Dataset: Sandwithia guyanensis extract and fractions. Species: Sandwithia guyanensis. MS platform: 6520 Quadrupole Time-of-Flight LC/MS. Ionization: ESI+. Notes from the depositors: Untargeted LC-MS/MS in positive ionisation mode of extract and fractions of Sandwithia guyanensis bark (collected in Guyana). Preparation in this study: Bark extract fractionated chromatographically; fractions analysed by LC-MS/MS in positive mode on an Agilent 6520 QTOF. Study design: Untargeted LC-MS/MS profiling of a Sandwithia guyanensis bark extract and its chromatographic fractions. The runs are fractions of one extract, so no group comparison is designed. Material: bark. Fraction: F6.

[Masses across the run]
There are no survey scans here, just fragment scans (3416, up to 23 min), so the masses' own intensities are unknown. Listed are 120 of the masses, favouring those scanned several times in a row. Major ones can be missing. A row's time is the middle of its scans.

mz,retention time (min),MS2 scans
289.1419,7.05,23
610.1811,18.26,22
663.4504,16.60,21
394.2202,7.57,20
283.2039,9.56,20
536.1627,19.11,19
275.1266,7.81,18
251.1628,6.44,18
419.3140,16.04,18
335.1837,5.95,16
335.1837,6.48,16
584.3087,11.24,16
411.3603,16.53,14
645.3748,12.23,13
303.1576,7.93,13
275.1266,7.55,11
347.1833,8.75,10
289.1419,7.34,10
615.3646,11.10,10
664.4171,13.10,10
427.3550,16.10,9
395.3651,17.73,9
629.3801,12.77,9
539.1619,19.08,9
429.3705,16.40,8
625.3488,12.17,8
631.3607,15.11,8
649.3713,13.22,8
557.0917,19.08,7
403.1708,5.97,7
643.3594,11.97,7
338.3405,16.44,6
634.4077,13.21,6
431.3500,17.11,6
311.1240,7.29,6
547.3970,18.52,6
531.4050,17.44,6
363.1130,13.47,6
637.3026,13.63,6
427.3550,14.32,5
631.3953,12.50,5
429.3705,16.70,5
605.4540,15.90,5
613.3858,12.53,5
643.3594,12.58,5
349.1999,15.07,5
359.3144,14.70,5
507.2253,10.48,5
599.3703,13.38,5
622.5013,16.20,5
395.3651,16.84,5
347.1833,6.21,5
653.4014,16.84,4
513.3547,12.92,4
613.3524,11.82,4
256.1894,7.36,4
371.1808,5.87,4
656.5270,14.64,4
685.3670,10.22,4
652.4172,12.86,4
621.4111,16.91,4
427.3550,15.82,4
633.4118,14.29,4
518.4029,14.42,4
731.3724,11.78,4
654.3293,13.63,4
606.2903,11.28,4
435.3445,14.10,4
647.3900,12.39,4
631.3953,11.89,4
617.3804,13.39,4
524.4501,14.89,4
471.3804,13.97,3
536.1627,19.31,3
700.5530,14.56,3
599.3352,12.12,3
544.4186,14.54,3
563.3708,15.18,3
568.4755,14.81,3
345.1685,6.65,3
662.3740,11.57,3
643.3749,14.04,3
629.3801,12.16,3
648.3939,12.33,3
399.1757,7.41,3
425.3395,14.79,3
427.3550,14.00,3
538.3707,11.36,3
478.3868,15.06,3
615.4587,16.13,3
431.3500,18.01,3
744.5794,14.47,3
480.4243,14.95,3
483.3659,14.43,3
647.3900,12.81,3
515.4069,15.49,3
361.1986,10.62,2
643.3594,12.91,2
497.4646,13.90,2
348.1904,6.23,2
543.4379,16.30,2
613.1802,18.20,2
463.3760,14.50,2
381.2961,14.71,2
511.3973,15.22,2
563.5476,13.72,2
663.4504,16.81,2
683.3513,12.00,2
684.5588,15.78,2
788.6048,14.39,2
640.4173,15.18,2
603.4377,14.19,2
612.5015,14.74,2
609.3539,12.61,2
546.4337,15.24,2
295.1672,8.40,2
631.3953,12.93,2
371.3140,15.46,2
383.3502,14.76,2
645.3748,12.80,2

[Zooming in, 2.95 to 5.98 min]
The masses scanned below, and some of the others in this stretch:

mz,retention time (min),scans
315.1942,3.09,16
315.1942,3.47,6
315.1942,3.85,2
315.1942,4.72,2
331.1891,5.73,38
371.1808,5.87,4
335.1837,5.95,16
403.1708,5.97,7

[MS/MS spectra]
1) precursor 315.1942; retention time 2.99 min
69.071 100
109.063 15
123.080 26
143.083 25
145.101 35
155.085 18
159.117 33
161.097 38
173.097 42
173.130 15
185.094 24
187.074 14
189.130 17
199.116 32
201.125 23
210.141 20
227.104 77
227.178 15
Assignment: Composition C20H27O3+; not identified further.
Fragment ions:
- 69.071 C5H9+
- 123.080 C8H11O+
- 145.101 C11H13+
- 155.085 C12H11+
- 159.117 C12H15+
- 161.097 C11H13O+
- 173.097 C12H13O+
- 187.074 C12H11O2+
- 210.141 C16H18+•
Chance of each structure for C20H26O3 [M+H]+:
- CCc1cc2c(cc1C(=O)C=CC(=O)O)C(C)(C)CCC2(C)C, p=13%
- not listed, p=87%

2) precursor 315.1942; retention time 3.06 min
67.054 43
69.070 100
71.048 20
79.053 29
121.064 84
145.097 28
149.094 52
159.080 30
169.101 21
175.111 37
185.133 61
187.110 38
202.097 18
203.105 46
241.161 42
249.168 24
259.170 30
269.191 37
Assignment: Composition C20H27O3+; not identified further.
Fragment ions:
- 67.054 C5H7+
- 69.070 C5H9+
- 71.048 C4H7O+
- 121.064 C8H9O+
- 159.080 C11H11O+
- 169.101 C13H13+
- 175.111 C12H15O+
- 185.133 C14H17+
- 259.170 C17H23O2+
- 269.191 C19H25O+

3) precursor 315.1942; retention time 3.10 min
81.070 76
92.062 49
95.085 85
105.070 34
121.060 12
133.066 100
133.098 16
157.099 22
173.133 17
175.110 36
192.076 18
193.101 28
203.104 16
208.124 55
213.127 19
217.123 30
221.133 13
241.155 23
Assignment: Composition C20H27O3+; not identified further.
Fragment ions:
- 81.070 C6H9+
- 92.062 C7H8+•
- 95.085 C7H11+
- 105.070 C8H9+
- 133.066 C9H9O+
- 173.133 C13H17+
- 208.124 C16H16+•
- 213.127 C15H17O+
- 217.123 C14H17O2+
- 221.133 C17H17+
Chance of each structure for C20H26O3 [M+H]+:
- Kahweol, CC12C=Cc3occc3C1CCC13CC(CCC12)C(O)(CO)C3, p=21%
- not listed, p=79%

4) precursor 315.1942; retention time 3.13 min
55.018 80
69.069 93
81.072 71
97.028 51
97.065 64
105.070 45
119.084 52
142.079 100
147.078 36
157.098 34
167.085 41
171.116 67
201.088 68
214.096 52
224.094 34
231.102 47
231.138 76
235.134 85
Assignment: Composition C20H27O3+; not identified further.
Fragment ions:
- 55.018 C3H3O+
- 69.069 C5H9+
- 97.028 C5H5O2+
- 97.065 C6H9O+
- 105.070 C8H9+
- 142.079 C11H10+•
- 167.085 C13H11+
- 171.116 C13H15+
- 231.102 C14H15O3+
- 231.138 C15H19O2+
- 235.134 C14H19O3+

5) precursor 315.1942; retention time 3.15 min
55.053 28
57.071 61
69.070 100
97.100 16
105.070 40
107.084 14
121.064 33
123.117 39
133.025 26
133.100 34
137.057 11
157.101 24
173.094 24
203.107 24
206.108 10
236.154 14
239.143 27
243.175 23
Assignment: Composition C20H27O3+; not identified further.
Fragment ions:
- 57.071 C4H9+
- 69.070 C5H9+
- 105.070 C8H9+
- 121.064 C8H9O+
- 123.117 C9H15+
- 157.101 C12H13+
- 203.107 C13H15O2+
- 239.143 C17H19O+
- 243.175 C17H23O+
Chance of each structure for C20H26O3 [M+H]+:
- Jolkinolide A, CC1=C2C(=CC3C4(C)CCCC(C)(C)C4CCC34OC24)OC1=O, p=20%
- not listed, p=80%

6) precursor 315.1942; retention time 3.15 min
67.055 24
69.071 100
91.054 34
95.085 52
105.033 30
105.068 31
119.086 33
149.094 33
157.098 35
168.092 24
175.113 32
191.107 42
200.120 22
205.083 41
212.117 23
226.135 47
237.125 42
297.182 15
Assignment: Composition C20H27O3+; not identified further.
Fragment ions:
- 67.055 C5H7+
- 69.071 C5H9+
- 91.054 C7H7+
- 95.085 C7H11+
- 105.033 C7H5O+
- 119.086 C9H11+
- 175.113 C12H15O+
- 191.107 C12H15O2+
- 200.120 C14H16O+•
- 226.135 C16H18O+•
Chance of each structure for C20H26O3 [M+H]+:
- Jolkinolide A, CC1=C2C(=CC3C4(C)CCCC(C)(C)C4CCC34OC24)OC1=O, p=13%
- not listed, p=87%

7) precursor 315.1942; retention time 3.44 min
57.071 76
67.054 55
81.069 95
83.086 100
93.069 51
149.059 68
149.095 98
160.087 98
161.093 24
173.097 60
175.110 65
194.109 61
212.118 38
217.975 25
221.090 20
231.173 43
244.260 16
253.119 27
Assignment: Composition C20H27O3+; not identified further.
Fragment ions:
- 57.071 C4H9+
- 67.054 C5H7+
- 81.069 C6H9+
- 83.086 C6H11+
- 149.059 C9H9O2+
- 173.097 C12H13O+
- 194.109 C15H14+•

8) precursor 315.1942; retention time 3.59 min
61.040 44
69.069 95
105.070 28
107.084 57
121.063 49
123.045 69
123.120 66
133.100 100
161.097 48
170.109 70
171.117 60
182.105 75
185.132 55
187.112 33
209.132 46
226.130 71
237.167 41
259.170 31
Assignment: Composition C20H27O3+; not identified further.
Fragment ions:
- 69.069 C5H9+
- 105.070 C8H9+
- 123.045 C7H7O2+
- 133.100 C10H13+
- 161.097 C11H13O+
- 170.109 C13H14+•
- 171.117 C13H15+
- 185.132 C14H17+
- 187.112 C13H15O+
- 209.132 C16H17+
- 259.170 C17H23O2+

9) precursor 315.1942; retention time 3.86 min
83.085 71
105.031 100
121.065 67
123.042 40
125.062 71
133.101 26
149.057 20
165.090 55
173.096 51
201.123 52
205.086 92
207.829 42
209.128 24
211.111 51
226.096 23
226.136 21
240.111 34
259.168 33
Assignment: Composition C20H27O3+; not identified further.

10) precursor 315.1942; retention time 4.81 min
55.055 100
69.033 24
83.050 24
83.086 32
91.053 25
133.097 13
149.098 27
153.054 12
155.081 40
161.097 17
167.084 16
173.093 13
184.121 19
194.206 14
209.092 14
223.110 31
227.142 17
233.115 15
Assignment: Best ion formula, uncertain: C20H27O3+.

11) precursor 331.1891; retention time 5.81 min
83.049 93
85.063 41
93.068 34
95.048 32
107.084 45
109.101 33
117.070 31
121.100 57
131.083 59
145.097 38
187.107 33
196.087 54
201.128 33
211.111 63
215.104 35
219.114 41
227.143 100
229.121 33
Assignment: Ion C20H27O4+, likely [M+H]+ of C20H26O4; structure open.

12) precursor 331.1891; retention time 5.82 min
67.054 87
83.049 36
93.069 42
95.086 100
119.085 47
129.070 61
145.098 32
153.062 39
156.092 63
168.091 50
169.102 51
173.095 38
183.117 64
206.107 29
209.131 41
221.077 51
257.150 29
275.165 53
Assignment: Ion C20H27O4+, likely [M+H]+ of C20H26O4; structure open.

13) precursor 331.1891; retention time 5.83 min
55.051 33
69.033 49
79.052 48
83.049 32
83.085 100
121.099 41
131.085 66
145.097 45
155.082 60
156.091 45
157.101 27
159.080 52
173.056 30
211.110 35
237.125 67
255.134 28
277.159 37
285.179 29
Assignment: Ion C20H27O4+, likely [M+H]+ of C20H26O4; structure open.

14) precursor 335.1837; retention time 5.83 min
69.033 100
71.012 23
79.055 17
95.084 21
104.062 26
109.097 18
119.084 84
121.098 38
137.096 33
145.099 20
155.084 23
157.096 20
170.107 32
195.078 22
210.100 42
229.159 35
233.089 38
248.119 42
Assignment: Best ion formula, uncertain: C19H27O5+.

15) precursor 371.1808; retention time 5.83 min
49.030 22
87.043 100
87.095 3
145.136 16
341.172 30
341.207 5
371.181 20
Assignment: Best ion formula, uncertain: C20H28NaO5+. A better scan would help confirm this.

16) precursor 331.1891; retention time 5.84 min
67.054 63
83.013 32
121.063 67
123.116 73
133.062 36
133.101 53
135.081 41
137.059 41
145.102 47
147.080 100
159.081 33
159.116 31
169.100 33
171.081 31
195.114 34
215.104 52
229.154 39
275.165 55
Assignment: Composition C20H27O4+; not identified further.

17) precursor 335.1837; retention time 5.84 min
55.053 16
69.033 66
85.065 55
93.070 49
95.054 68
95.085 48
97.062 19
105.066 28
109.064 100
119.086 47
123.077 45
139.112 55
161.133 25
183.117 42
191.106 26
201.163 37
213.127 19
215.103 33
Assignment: Composition C19H27O5+; not identified further.
Fragment ions:
- 69.033 C4H5O+
- 85.065 C5H9O+
- 93.070 C7H9+
- 95.085 C7H11+
- 119.086 C9H11+
- 139.112 C9H15O+
- 161.133 C12H17+
- 183.117 C14H15+
- 191.106 C12H15O2+
- 213.127 C15H17O+
Chance of each structure for C19H26O5 [M+H]+:
- 8-Dihydrotrichothecinol A, CC=CC(=O)OC1C(O)C2OC3C=C(C)CCC3(C)C1(C)C21CO1, p=13%
- CC=CC(=O)OC1C2OC3C=C(C)CCC3(C)C(C)(C1O)C21CO1, p=10%
- CC=CC(=O)OC1CC2OC3C=C(CO)CCC3(C)C1(C)C21CO1, p=9%
- Trichothecinol B, CC=CC(=O)OC1CC2OC3C=C(C)C(O)CC3(C)C1(C)C21CO1, p=7%
- not listed, p=61%

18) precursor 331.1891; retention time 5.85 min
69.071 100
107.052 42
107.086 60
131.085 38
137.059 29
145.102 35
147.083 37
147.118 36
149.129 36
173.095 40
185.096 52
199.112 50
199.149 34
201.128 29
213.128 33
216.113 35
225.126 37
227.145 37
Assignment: Ion C20H27O4+, likely [M+H]+ of C20H26O4; structure open.
Fragment ions:
- 69.071 C5H9+
- 107.086 C8H11+
- 131.085 C10H11+
- 137.059 C8H9O2+
- 145.102 C11H13+
- 147.118 C11H15+
- 185.096 C13H13O+
- 199.112 C14H15O+
- 201.128 C14H17O+
- 213.128 C15H17O+
Chance of each structure for C20H26O4 [M+H]+:
- CC=C(C)C(=O)OC1c2c(C)coc2CC23OC2CCC(C)C13C, p=14%
- CC=C(C)C(=O)OC1CCC2Cc3occ(C)c3C3OCC23C1C, p=7%
- not listed, p=79%

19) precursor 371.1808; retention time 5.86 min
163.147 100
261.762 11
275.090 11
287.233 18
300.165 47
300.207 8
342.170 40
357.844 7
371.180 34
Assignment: Best ion formula, uncertain: C20H28NaO5+. A better scan would help confirm this.

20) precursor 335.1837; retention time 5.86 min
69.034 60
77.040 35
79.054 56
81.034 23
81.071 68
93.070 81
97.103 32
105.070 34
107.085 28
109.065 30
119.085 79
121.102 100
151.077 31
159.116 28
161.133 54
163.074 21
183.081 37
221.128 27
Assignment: Composition C19H27O5+; not identified further.
Fragment ions:
- 69.034 C4H5O+
- 79.054 C6H7+
- 81.034 C5H5O+
- 93.070 C7H9+
- 105.070 C8H9+
- 107.085 C8H11+
- 109.065 C7H9O+
- 119.085 C9H11+
- 161.133 C12H17+
- 183.081 C13H11O+

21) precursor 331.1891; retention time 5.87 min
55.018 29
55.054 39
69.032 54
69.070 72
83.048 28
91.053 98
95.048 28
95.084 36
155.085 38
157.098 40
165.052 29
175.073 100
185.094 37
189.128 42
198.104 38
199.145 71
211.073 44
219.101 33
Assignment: Composition C20H27O4+; not identified further.

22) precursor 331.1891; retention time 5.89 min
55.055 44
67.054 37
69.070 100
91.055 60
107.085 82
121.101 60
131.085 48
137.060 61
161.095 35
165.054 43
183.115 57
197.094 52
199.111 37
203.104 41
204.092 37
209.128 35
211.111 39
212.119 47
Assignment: Ion C20H27O4+, likely [M+H]+ of C20H26O4; structure open.

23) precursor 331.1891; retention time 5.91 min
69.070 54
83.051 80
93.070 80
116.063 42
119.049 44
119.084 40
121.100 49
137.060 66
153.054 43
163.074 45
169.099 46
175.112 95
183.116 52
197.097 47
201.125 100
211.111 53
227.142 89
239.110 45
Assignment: Composition C20H27O4+; not identified further.

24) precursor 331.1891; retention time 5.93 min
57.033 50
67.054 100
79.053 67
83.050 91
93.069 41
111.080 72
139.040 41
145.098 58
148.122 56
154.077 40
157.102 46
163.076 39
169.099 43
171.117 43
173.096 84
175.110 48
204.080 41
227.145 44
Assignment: Composition C20H27O4+; not identified further.
Fragment ions:
- 57.033 C3H5O+
- 67.054 C5H7+
- 83.050 C5H7O+
- 93.069 C7H9+
- 111.080 C7H11O+
- 139.040 C7H7O3+
- 157.102 C12H13+
- 163.076 C10H11O2+
- 171.117 C13H15+
- 173.096 C12H13O+

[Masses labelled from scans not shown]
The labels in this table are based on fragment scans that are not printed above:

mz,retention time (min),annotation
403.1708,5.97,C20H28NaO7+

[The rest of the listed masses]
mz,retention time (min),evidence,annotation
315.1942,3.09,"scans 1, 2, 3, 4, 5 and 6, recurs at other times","C20H27O3+ (perhaps background, or a peak's tail)"
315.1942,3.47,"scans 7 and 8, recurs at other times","C20H27O3+ (perhaps background, or a peak's tail)"
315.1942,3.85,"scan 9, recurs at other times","probably C20H27O3+ (perhaps background, or a peak's tail)"
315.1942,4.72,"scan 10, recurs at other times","tentatively C20H27O3+ (perhaps background, or a peak's tail)"
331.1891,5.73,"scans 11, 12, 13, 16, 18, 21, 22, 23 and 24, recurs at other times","probably C20H26O4 [M+H]+ (perhaps background, or a peak's tail)"
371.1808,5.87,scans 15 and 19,tentatively C20H28NaO5+
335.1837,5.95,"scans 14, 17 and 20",tentatively C19H27O5+